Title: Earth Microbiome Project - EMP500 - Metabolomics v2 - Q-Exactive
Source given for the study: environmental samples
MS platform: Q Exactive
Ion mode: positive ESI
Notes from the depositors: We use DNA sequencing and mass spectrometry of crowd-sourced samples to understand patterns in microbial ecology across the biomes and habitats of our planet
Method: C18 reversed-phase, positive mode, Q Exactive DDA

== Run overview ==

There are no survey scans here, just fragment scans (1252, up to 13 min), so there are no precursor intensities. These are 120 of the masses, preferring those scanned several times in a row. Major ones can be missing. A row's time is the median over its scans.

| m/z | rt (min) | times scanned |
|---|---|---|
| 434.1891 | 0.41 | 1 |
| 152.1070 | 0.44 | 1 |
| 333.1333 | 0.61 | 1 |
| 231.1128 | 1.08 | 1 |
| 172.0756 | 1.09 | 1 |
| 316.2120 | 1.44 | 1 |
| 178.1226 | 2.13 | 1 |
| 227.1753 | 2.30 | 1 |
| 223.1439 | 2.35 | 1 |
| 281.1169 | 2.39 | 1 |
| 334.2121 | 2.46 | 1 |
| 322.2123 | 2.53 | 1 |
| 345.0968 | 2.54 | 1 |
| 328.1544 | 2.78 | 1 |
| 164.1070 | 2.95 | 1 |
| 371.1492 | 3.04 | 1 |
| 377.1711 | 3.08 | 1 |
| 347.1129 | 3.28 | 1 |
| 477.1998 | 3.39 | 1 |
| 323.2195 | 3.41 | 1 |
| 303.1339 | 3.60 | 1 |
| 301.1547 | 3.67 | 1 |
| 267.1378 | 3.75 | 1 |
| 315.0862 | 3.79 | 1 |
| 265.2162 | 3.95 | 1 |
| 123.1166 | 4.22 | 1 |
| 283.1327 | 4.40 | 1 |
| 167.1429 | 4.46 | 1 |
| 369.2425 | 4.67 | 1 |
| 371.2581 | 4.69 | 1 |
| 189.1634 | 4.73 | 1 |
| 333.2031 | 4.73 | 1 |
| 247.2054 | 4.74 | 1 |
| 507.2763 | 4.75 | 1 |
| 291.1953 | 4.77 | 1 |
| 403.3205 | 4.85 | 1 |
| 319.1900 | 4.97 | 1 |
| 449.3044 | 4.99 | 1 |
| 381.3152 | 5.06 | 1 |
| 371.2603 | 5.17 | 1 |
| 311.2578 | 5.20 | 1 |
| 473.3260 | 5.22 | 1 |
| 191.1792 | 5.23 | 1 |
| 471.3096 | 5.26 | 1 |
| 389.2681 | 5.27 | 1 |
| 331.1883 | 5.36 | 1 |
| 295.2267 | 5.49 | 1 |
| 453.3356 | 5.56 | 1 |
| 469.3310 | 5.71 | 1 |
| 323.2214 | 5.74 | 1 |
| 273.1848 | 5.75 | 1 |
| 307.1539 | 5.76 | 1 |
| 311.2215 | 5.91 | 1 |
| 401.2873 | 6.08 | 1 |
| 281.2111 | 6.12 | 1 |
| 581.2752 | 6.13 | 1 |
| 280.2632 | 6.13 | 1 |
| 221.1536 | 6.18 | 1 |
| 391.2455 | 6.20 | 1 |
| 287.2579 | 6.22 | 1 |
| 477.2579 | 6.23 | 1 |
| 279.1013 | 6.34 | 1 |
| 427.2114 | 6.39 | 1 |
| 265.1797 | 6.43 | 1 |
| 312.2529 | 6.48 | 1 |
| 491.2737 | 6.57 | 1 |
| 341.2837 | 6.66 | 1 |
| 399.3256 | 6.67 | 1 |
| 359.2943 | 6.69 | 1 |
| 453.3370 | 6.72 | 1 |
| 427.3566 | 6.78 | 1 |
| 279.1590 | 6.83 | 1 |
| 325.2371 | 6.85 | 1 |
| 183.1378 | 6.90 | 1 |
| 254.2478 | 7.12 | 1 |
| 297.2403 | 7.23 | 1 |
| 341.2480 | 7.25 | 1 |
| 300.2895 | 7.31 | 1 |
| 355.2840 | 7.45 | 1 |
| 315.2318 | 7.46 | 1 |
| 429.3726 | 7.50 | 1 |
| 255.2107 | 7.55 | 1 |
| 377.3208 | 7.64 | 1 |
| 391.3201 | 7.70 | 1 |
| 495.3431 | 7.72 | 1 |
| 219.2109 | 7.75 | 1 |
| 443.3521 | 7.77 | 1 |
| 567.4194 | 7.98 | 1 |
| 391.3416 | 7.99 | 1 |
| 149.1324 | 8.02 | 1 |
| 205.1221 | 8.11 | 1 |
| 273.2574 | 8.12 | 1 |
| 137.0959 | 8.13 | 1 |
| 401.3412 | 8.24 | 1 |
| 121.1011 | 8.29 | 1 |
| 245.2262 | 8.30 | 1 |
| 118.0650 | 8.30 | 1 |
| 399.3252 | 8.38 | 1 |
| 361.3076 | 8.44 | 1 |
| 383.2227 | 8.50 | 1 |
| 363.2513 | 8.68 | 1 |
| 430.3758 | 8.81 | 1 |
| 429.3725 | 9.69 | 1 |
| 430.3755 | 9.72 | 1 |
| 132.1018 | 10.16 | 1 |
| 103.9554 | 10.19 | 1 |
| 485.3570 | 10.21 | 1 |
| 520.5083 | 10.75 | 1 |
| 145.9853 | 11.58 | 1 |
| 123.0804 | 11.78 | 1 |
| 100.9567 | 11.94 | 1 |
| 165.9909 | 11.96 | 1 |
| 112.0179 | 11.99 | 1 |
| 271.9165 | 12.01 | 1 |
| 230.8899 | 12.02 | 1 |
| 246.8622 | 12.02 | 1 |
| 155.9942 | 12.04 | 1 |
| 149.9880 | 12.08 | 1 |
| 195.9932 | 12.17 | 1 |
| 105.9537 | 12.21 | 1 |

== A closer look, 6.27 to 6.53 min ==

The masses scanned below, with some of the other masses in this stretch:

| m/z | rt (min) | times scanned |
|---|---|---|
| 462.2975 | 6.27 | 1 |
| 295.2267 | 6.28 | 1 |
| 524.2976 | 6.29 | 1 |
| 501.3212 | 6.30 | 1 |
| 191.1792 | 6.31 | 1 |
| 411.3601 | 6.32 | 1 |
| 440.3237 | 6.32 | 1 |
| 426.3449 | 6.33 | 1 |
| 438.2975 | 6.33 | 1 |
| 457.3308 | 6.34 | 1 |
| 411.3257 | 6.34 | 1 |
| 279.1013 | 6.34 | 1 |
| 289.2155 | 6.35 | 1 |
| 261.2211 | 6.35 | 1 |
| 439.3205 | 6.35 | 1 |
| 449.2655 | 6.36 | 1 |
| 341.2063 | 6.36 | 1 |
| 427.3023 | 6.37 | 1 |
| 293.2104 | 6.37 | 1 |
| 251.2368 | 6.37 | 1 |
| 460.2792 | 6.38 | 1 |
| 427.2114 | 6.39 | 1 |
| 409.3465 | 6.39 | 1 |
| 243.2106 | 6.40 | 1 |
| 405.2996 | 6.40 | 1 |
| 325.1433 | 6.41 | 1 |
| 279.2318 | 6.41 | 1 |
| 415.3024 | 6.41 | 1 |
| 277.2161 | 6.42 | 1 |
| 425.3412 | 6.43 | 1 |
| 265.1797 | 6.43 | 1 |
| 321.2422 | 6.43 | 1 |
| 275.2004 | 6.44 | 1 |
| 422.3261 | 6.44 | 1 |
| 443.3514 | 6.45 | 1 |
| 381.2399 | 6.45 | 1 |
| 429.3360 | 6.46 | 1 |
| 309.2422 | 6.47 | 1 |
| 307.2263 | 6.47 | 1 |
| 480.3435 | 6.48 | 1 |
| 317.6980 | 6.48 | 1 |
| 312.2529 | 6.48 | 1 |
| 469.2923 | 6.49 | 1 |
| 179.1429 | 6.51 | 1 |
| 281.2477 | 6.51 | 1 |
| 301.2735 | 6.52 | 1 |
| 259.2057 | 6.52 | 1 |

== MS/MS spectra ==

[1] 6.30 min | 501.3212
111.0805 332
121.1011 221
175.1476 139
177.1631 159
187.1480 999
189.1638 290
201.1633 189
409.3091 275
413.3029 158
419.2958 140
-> C30H45O6+; most likely C30H44O6 as [M+H]+. No structure assigned. Confidence 0.86. Likely class: Prenol lipids.
Annotated peaks: 111.0805 C7H11O+; 175.1476 C13H19+; 177.1631 C13H21+; 187.1480 C14H19+; 189.1638 C14H21+; 201.1633 C15H21+; 409.3091 C28H41O2+ loss of C2H4O4

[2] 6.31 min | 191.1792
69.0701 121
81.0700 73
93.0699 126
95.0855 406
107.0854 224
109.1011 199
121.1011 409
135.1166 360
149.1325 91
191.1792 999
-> Composition C14H23+; not identified further. Confidence 1.00.
Annotated peaks: 69.0701 C5H9+; 81.0700 C6H9+; 93.0699 C7H9+ loss of C7H14; 95.0855 C7H11+ loss of C7H12; 107.0854 C8H11+ loss of C6H12; 109.1011 C8H13+ loss of C6H10; 149.1325 C11H17+ loss of C3H6; 191.1792 C14H23+ precursor

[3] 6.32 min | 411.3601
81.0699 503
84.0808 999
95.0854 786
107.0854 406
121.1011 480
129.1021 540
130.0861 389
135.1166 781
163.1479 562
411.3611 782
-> Low-mass fragments fit 163.1479 C12H19+, 130.0861 C6H12NO2+, 129.1021 C6H13N2O+, 107.0854 C8H11+, 95.0854 C7H11+, 84.0808 C5H10N+, 81.0699 C6H9+. Often a marker: 84.0808 (lysine or pipecolate immonium); isomers are possible. No formula scored well. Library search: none.

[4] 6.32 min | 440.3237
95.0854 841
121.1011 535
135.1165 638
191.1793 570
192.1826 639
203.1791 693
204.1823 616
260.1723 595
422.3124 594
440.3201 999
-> Composition C29H43O3+; not identified further. The selected precursor is its M+1 isotope peak. Confidence 0.96.

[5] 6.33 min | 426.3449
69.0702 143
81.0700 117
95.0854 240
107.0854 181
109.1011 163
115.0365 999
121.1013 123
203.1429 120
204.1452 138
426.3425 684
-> Tentative composition C29H45O2+. The selected precursor is its M+1 isotope peak. Confidence 0.81.

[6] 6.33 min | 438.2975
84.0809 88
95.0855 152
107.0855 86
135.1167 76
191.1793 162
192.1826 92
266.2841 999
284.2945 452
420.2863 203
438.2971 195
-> Level 3: C21H44NO6P | [M+H]+ | LPE O-16:1 or isomer. (ether lysophosphatidylethanolamine).
Annotated peaks: 84.0809 C5H10N+; 95.0855 C7H11+; 266.2841 C18H36N+; 284.2945 C18H38NO+; 420.2863 C21H43NO5P+ loss of H2O; 438.2971 C21H45NO6P+ precursor

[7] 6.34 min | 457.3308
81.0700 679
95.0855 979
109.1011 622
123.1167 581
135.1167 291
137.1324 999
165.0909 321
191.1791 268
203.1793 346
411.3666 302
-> Composition C29H45O4+; not identified further. This scan alone may not settle the call. Confidence 0.96.
Annotated peaks: 81.0700 C6H9+; 95.0855 C7H11+; 109.1011 C8H13+; 123.1167 C9H15+; 137.1324 C10H17+; 165.0909 C10H13O2+; 191.1791 C14H23+; 203.1793 C15H23+

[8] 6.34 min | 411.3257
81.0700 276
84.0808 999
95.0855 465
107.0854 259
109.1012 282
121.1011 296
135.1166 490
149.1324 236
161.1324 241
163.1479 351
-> Low-mass fragments fit 163.1479 C12H19+, 161.1324 C12H17+, 149.1324 C11H17+, 109.1012 C8H13+, 107.0854 C8H11+, 95.0855 C7H11+, 84.0808 C5H10N+, 81.0700 C6H9+. Often a marker: 84.0808 (lysine or pipecolate immonium); isomers are possible. No formula scored well. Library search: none.

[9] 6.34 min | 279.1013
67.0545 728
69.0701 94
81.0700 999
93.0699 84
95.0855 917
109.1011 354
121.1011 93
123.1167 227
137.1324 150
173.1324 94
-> Tentative composition C18H15O3+. Confidence 0.76.
Annotated peaks: 67.0545 C5H7+; 81.0700 C6H9+; 93.0699 C7H9+

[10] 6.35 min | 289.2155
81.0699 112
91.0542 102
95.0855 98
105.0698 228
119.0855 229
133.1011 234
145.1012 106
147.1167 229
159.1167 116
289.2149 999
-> Composition C19H29O2+; not identified further. Confidence 1.00.
Annotated peaks: 81.0699 C6H9+; 91.0542 C7H7+; 95.0855 C7H11+; 105.0698 C8H9+; 119.0855 C9H11+; 159.1167 C12H15+; 289.2149 C19H29O2+ precursor

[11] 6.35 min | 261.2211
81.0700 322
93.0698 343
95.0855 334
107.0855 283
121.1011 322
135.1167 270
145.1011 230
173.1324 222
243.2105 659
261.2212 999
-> A weak lead: FA 18:3, C18H30O2, [M+H-H2O]+. Confidence 0.54.
Annotated peaks: 81.0700 C6H9+; 93.0698 C7H9+; 95.0855 C7H11+; 107.0855 C8H11+; 173.1324 C13H17+ loss of C5H12O; 243.2105 C18H27+ loss of H2O; 261.2212 C18H29O+ precursor

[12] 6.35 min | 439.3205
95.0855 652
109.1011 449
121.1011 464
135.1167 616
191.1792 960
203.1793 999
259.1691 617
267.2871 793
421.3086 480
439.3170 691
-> Low-mass fragments fit 109.1011 C8H13+, 95.0855 C7H11+. No formula scored well. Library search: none.

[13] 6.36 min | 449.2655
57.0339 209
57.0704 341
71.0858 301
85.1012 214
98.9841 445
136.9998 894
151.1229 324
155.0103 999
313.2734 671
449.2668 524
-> Low-mass fragments fit 151.1229 C9H15N2+, 85.1012 C6H13+, 71.0858 C5H11+, 57.0704 C4H9+, 57.0339 C3H5O+. Ranked ion formulas (unconfirmed): C22H42O7P+, score 0.32. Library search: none.

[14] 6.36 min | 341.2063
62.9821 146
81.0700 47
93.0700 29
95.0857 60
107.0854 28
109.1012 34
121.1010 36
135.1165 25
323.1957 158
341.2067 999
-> Tentative composition C17H29N2O5+. This scan alone may not settle the call. Confidence 0.75.
Annotated peaks: 81.0700 C6H9+; 93.0700 C7H9+; 95.0857 C7H11+; 107.0854 C8H11+; 109.1012 C8H13+; 323.1957 C17H27N2O4+ loss of H2O; 341.2067 C17H29N2O5+ precursor

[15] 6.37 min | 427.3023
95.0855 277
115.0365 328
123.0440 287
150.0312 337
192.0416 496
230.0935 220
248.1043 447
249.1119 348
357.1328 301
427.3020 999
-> Low-mass fragments fit 123.0440 C7H7O2+, 95.0855 C7H11+. No formula scored well. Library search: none.

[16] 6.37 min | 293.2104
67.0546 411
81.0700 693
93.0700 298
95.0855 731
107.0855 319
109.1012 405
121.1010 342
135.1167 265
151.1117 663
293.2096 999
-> Composition C18H29O3+; not identified further. Confidence 1.00. Likely class: Fatty Acyls.
Annotated peaks: 67.0546 C5H7+; 81.0700 C6H9+; 93.0700 C7H9+; 95.0855 C7H11+; 107.0855 C8H11+; 109.1012 C8H13+; 151.1117 C10H15O+; 293.2096 C18H29O3+ precursor

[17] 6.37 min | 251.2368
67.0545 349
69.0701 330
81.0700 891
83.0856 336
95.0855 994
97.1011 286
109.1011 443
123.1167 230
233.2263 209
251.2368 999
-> Composition C17H31O+; not identified further. Confidence 1.00.
Annotated peaks: 67.0545 C5H7+; 69.0701 C5H9+; 81.0700 C6H9+; 83.0856 C6H11+; 95.0855 C7H11+; 97.1011 C7H13+; 109.1011 C8H13+; 123.1167 C9H15+; 233.2263 C17H29+ loss of H2O; 251.2368 C17H31O+ precursor

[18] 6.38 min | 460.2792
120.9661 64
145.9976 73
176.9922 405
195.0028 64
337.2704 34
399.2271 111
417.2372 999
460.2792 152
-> Comes out with scan 6, and together they fit one molecule, C21H44NO6P, as [M+H]+ there and [M+Na]+ here. A weak lead: LPE O-16:1, C21H44NO6P, [M+Na]+. Confidence 0.54.
Annotated peaks: 145.9976 C2H6NNaO3P+; 176.9922 C3H7NaO5P+; 195.0028 C3H9NaO6P+; 399.2271 C19H37NaO5P+ loss of C2H7NO; 417.2372 C19H39NaO6P+ loss of C2H5N; 460.2792 C21H44NNaO6P+ precursor

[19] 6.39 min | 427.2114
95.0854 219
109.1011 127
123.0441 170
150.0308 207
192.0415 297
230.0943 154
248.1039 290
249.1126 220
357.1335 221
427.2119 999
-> C25H30O6, [M+H]+: 8-(2,4-dihydroxy-6-pentylphenoxy)-6-hydroxy-3-pentylisochromen-1-one or an isomer (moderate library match). o1c(CCCCC)cc2cc(O)cc(Oc3c(O)cc(O)cc3CCCCC)c2c1=O. Belongs to Phenylpropanoids and polyketides > Isocoumarins and derivatives.
Annotated peaks: 95.0854 C7H11+; 109.1011 C8H13+; 123.0441 C7H7O2+; 150.0308 C8H6O3+•; 192.0415 C10H8O4+•; 230.0943 C14H14O3+•; 248.1039 C14H16O4+•; 249.1126 C14H17O4+; 357.1335 C20H21O6+ loss of C5H10; 427.2119 C25H31O6+ precursor

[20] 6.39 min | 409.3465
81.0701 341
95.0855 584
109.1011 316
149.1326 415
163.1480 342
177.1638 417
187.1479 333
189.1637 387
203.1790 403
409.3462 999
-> Composition C29H45O+; not identified further. Confidence 0.99.
Annotated peaks: 81.0701 C6H9+; 95.0855 C7H11+; 109.1011 C8H13+; 149.1326 C11H17+; 163.1480 C12H19+; 177.1638 C13H21+; 187.1479 C14H19+; 189.1637 C14H21+; 203.1790 C15H23+; 409.3462 C29H45O+ precursor
Ranked candidates for C29H44O [M+H]+: 24-Norursa-3,12-dien-11-one, CC1=CCCC2(C)C1CCC1(C)C2C(=O)C=C2C3C(C)C(C)CCC3(C)CCC21C: 0.08; CC1(C)CCC2=C(C1)C1=CCC3C4(C)CCC(=O)C(C)(C)C4CCC3(C)C1(C)CC2 (in silico): 0.03; other: 0.89

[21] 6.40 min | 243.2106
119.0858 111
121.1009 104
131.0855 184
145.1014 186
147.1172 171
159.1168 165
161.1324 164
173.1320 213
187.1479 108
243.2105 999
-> Composition C18H27+; not identified further. Confidence 1.00.
Annotated peaks: 119.0858 C9H11+; 131.0855 C10H11+; 159.1168 C12H15+ loss of C6H12; 161.1324 C12H17+ loss of C6H10; 173.1320 C13H17+ loss of C5H10; 187.1479 C14H19+ loss of C4H8; 243.2105 C18H27+ precursor

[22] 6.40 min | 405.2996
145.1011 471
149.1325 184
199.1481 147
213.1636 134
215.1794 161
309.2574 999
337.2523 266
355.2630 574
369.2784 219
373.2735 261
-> [M+H]+ of methyl (3alpha)-3-hydroxy-12-oxocholan-24-oate (C25H40O4); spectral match. COC(=O)CCC(C)C1CCC2C3CCC4CC(O)CCC4(C)C3CC(=O)C12C. Compound class: Steroids and steroid derivatives.
Annotated peaks: 149.1325 C11H17+; 199.1481 C15H19+; 213.1636 C16H21+; 215.1794 C16H23+; 309.2574 C23H33+; 337.2523 C24H33O+; 355.2630 C24H35O2+; 369.2784 C25H37O2+ loss of 2 H2O; 373.2735 C24H37O3+ loss of CH4O

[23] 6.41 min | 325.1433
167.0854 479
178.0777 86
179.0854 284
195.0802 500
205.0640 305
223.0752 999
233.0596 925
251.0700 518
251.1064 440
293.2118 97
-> C20H21O4+; most likely C20H20O4 as [M+H]+. No structure assigned. Confidence 0.96.
Annotated peaks: 167.0854 C13H11+; 179.0854 C14H11+; 195.0802 C14H11O+; 205.0640 C15H9O+; 223.0752 C15H11O2+; 251.0700 C16H11O3+ loss of C4H10O; 251.1064 C17H15O2+ loss of C3H6O2
Ranked candidates for C20H20O4 [M+H]+: diethyl (E)-2,3-diphenylbut-2-enedioate, CCOC(=O)C(=C(C(=O)OCC)c1ccccc1)c1ccccc1: 0.34; other: 0.66

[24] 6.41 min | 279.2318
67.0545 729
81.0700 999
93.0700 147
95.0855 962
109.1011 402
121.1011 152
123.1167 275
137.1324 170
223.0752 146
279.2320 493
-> Composition C18H31O2+; not identified further. Confidence 1.00. Likely class: Fatty Acyls.
Annotated peaks: 67.0545 C5H7+; 81.0700 C6H9+; 93.0700 C7H9+; 95.0855 C7H11+; 109.1011 C8H13+; 123.1167 C9H15+; 137.1324 C10H17+; 279.2320 C18H31O2+ precursor

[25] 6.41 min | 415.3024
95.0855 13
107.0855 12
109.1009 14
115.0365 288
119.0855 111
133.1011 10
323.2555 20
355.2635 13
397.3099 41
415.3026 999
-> Low-mass fragments fit 119.0855 C9H11+, 109.1009 C8H13+. No formula scored well. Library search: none.

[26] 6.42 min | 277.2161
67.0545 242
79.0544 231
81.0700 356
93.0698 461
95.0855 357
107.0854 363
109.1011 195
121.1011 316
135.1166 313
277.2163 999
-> Composition C18H29O2+; not identified further. Confidence 1.00.
Annotated peaks: 67.0545 C5H7+; 79.0544 C6H7+; 81.0700 C6H9+; 93.0698 C7H9+; 95.0855 C7H11+; 107.0854 C8H11+; 109.1011 C8H13+; 277.2163 C18H29O2+ precursor

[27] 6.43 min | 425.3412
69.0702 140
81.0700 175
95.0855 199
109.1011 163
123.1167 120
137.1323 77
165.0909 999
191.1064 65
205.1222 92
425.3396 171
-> C29H45O2+; most likely C29H44O2 as [M+H]+. No structure assigned. Confidence 0.94. Likely class: Prenol lipids.
Annotated peaks: 69.0702 C5H9+; 81.0700 C6H9+; 95.0855 C7H11+; 109.1011 C8H13+; 123.1167 C9H15+; 137.1323 C10H17+; 165.0909 C10H13O2+; 191.1064 C12H15O2+; 205.1222 C13H17O2+; 425.3396 C29H45O2+ precursor
Ranked candidates for C29H44O2 [M+H]+: alpha-Tocotrienol, CC(C)=CCCC(C)=CCCC(C)=CCCC1(C)CCc2c(C)c(O)c(C)c(C)c2O1: 0.51; C=CC(=C(C)CCC=C(C)CCCC(C)C)C1(C)CCc2c(C)c(O)c(C)c(C)c2O1: 0.03; other: 0.46

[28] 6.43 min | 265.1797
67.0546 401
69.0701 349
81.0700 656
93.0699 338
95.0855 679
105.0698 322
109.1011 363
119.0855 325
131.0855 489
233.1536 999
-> Composition C16H25O3+; not identified further. Confidence 1.00.
Annotated peaks: 67.0546 C5H7+; 69.0701 C5H9+; 81.0700 C6H9+; 93.0699 C7H9+; 95.0855 C7H11+; 105.0698 C8H9+; 109.1011 C8H13+; 119.0855 C9H11+; 131.0855 C10H11+; 233.1536 C15H21O2+ loss of CH4O

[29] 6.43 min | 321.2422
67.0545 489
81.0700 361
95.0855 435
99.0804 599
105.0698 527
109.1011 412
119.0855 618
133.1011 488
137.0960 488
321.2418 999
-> C20H33O3+; most likely C20H32O3 as [M+H]+. No structure assigned. Confidence 0.84.
Annotated peaks: 67.0545 C5H7+; 81.0700 C6H9+; 95.0855 C7H11+; 99.0804 C6H11O+; 105.0698 C8H9+; 109.1011 C8H13+; 119.0855 C9H11+; 137.0960 C9H13O+; 321.2418 C20H33O3+ precursor

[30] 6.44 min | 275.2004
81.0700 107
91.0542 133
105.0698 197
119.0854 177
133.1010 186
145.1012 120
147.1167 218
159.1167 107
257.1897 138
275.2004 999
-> Composition C18H27O2+; not identified further. Confidence 1.00. Likely class: Fatty Acyls.
Annotated peaks: 81.0700 C6H9+; 91.0542 C7H7+; 105.0698 C8H9+; 119.0854 C9H11+; 159.1167 C12H15+; 257.1897 C18H25O+ loss of H2O; 275.2004 C18H27O2+ precursor

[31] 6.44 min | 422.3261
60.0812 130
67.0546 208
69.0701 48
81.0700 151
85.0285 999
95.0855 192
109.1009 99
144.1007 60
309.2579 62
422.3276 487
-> Composition C25H44NO4+; not identified further. Confidence 1.00. Likely class: Fatty Acyls.
Annotated peaks: 60.0812 C3H10N+; 67.0546 C5H7+; 69.0701 C5H9+; 81.0700 C6H9+; 85.0285 C4H5O2+; 95.0855 C7H11+; 109.1009 C8H13+; 309.2579 C23H33+; 422.3276 C25H44NO4+ precursor

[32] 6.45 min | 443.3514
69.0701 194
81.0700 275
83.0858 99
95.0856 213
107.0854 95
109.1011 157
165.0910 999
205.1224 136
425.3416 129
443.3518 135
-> Composition C29H47O3+; not identified further. Confidence 1.00. Likely class: Prenol lipids.
Annotated peaks: 69.0701 C5H9+; 81.0700 C6H9+; 83.0858 C6H11+; 95.0856 C7H11+; 107.0854 C8H11+; 109.1011 C8H13+; 165.0910 C10H13O2+; 205.1224 C13H17O2+; 425.3416 C29H45O2+ loss of H2O; 443.3518 C29H47O3+ precursor
Ranked candidates: 13'-carboxy-alpha-tocopherol, Cc1c(C)c2c(c(C)c1O)CCC(C)(CCCC(C)CCCC(C)CCCC(C)C(=O)O)O2 as [M+H-H2O]+: 0.17; CC(C)=CCCC(C)=CCCC(C)=CCCC(C)(O)CCc1c(C)c(O)c(C)c(C)c1O as [M+H]+: 0.06; CC(C=O)=CCCC(C)CCCC(C)CCCC1(C)CCc2c(C)c(O)c(C)c(C)c2O1 as [M+H]+ (in silico): 0.04; other: 0.73

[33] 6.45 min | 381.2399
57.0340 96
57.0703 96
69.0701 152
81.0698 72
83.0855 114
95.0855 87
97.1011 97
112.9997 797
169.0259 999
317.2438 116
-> Low-mass fragments fit 97.1011 C7H13+, 95.0855 C7H11+, 83.0855 C6H11+, 81.0698 C6H9+, 69.0701 C5H9+, 57.0703 C4H9+, 57.0340 C3H5O+. Ranked ion formulas (unconfirmed): C18H38O6P+, score 0.34; C23H34NaO3+, score 0.09. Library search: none.

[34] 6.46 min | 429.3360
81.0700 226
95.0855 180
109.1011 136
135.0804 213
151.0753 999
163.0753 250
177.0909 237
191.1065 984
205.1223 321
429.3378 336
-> Composition C28H45O3+; not identified further. Confidence 0.99. Likely class: Prenol lipids.
Annotated peaks: 81.0700 C6H9+; 95.0855 C7H11+; 109.1011 C8H13+; 135.0804 C9H11O+; 151.0753 C9H11O2+; 163.0753 C10H11O2+; 177.0909 C11H13O2+; 191.1065 C12H15O2+; 205.1223 C13H17O2+; 429.3378 C28H45O3+ precursor

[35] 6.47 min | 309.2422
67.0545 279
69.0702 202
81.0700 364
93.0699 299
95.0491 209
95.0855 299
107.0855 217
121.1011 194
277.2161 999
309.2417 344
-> Likely the lipid FA 18:3;O methyl ester (C19H32O3, [M+H]+). Confidence 0.74.
Annotated peaks: 67.0545 C5H7+; 69.0702 C5H9+; 81.0700 C6H9+; 93.0699 C7H9+; 95.0491 C6H7O+; 95.0855 C7H11+; 107.0855 C8H11+; 277.2161 C18H29O2+ loss of CH4O; 309.2417 C19H33O3+ precursor

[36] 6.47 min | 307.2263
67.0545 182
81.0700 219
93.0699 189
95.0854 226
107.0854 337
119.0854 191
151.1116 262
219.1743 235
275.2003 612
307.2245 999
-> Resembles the [M+H-2H2O]+ spectrum of FA 18:2;O3 (m/z 293.2111); the precursor differs by +CH2. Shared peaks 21, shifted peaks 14. That gives C19H31O3+. Most simply one more CH2 (methylated form or homolog), position undetermined. The link is tentative.
Annotated peaks: 67.0545 C5H7+; 81.0700 C6H9+; 93.0699 C7H9+; 95.0854 C7H11+; 107.0854 C8H11+; 119.0854 C9H11+; 151.1116 C10H15O+; 275.2003 C18H27O2+ loss of CH4O; 307.2245 C19H31O3+ precursor

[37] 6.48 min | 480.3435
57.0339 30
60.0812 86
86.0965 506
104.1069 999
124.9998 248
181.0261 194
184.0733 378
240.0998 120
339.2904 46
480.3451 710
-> Composition C24H51NO6P+; not identified further. Confidence 1.00. Likely class: Glycerophospholipids.
Annotated peaks: 60.0812 C3H10N+; 86.0965 C5H12N+; 104.1069 C5H14NO+; 124.9998 C2H6O4P+; 181.0261 C5H10O5P+; 184.0733 C5H15NO4P+; 240.0998 C8H19NO5P+; 339.2904 C21H39O3+; 480.3451 C24H51NO6P+ precursor

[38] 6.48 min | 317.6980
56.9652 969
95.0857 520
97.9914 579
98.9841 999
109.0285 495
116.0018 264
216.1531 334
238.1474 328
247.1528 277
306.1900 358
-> Low-mass fragments fit 109.0285 C6H5O2+, 95.0857 C7H11+. No formula scored well. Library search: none.

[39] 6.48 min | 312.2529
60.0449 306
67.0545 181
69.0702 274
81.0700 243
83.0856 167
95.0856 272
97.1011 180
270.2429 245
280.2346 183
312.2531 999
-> Composition C18H34NO3+; not identified further. Confidence 0.99.
Annotated peaks: 60.0449 C2H6NO+; 67.0545 C5H7+; 69.0702 C5H9+; 81.0700 C6H9+; 83.0856 C6H11+; 95.0856 C7H11+; 97.1011 C7H13+; 270.2429 C16H32NO2+ loss of C2H2O; 312.2531 C18H34NO3+ precursor

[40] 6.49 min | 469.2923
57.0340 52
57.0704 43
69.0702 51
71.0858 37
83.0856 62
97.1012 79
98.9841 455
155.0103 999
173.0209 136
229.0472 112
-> Lipid LPG O-16:1 (C22H45O8P, [M+H]+); chains and positions are not fixed. Confidence 0.93.
Annotated peaks: 57.0340 C3H5O+; 57.0704 C4H9+; 69.0702 C5H9+; 83.0856 C6H11+; 97.1012 C7H13+; 98.9841 H4O4P+; 155.0103 C3H8O5P+; 173.0209 C3H10O6P+; 229.0472 C6H14O7P+

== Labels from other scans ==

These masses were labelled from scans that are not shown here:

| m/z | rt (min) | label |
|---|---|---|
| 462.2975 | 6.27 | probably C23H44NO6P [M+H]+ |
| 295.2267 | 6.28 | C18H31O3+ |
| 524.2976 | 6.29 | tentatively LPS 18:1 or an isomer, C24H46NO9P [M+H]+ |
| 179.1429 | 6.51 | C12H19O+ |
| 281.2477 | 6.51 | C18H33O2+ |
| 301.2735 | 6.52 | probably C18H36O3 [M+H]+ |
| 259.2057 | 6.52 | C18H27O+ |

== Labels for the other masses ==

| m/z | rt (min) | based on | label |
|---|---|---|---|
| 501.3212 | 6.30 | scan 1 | probably C30H44O6 [M+H]+ |
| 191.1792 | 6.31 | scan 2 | C14H23+ |
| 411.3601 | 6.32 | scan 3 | not assigned |
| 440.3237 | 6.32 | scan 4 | perhaps an isotope peak of C29H43O3+ |
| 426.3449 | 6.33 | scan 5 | perhaps an isotope peak of C29H45O2+ |
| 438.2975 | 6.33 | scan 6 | tentatively LPE O-16:1 or an isomer, C21H44NO6P [M+H]+ |
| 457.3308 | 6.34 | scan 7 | probably C29H45O4+ |
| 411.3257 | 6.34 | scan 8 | not assigned |
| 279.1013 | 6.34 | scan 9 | tentatively C18H15O3+ |
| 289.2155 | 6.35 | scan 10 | C19H29O2+ |
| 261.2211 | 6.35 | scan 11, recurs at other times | tentatively FA 18:3, C18H30O2 [M+H-H2O]+ (perhaps background, or a peak's tail) |
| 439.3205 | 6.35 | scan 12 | not assigned |
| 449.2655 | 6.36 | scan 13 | not assigned |
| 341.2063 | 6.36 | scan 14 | tentatively C17H29N2O5+ |
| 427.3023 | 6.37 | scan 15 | not assigned |
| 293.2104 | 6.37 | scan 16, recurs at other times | C18H29O3+ (perhaps background, or a peak's tail) |
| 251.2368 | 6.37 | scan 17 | C17H31O+ |
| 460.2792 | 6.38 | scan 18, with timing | probably [M+Na]+ of the molecule that gives 438.2975 (tentatively LPE O-16:1 or an isomer) |
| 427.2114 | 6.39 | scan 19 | tentatively 8-(2,4-dihydroxy-6-pentylphenoxy)-6-hydroxy-3-pentylisochromen-1-one or an isomer, C25H30O6 [M+H]+ |
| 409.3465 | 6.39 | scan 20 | C29H45O+ |
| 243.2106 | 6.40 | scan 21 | C18H27+ |
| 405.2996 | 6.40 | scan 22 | putatively methyl (3alpha)-3-hydroxy-12-oxocholan-24-oate, C25H40O4 [M+H]+ |
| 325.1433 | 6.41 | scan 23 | probably C20H20O4 [M+H]+ |
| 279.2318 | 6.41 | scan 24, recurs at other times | C18H31O2+ (perhaps background, or a peak's tail) |
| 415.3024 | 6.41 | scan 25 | not assigned |
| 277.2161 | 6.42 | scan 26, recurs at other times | C18H29O2+ (perhaps background, or a peak's tail) |
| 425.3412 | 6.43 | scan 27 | probably C29H44O2 [M+H]+ |
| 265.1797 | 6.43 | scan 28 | C16H25O3+ |
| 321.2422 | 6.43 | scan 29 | probably C20H32O3 [M+H]+ |
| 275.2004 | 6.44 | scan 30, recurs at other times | C18H27O2+ (perhaps background, or a peak's tail) |
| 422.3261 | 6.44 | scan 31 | C25H44NO4+ |
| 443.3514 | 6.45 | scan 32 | C29H47O3+ |
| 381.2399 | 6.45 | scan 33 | not assigned |
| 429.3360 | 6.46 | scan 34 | C28H45O3+ |
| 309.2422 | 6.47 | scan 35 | likely FA 18:3;O methyl ester, C19H32O3 [M+H]+ |
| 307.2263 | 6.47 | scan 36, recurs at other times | C19H31O3+ (perhaps background, or a peak's tail) |
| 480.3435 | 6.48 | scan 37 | C24H51NO6P+ |
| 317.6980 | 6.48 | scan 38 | not assigned |
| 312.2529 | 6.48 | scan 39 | C18H34NO3+ |
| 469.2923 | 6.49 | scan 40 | LPG O-16:1, C22H45O8P [M+H]+ |

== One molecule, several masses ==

- At 6.33 min, 2 masses probably come from one molecule, tentatively LPE O-16:1 or an isomer (C21H44NO6P): 438.2975 [M+H]+ and 460.2792 [M+Na]+.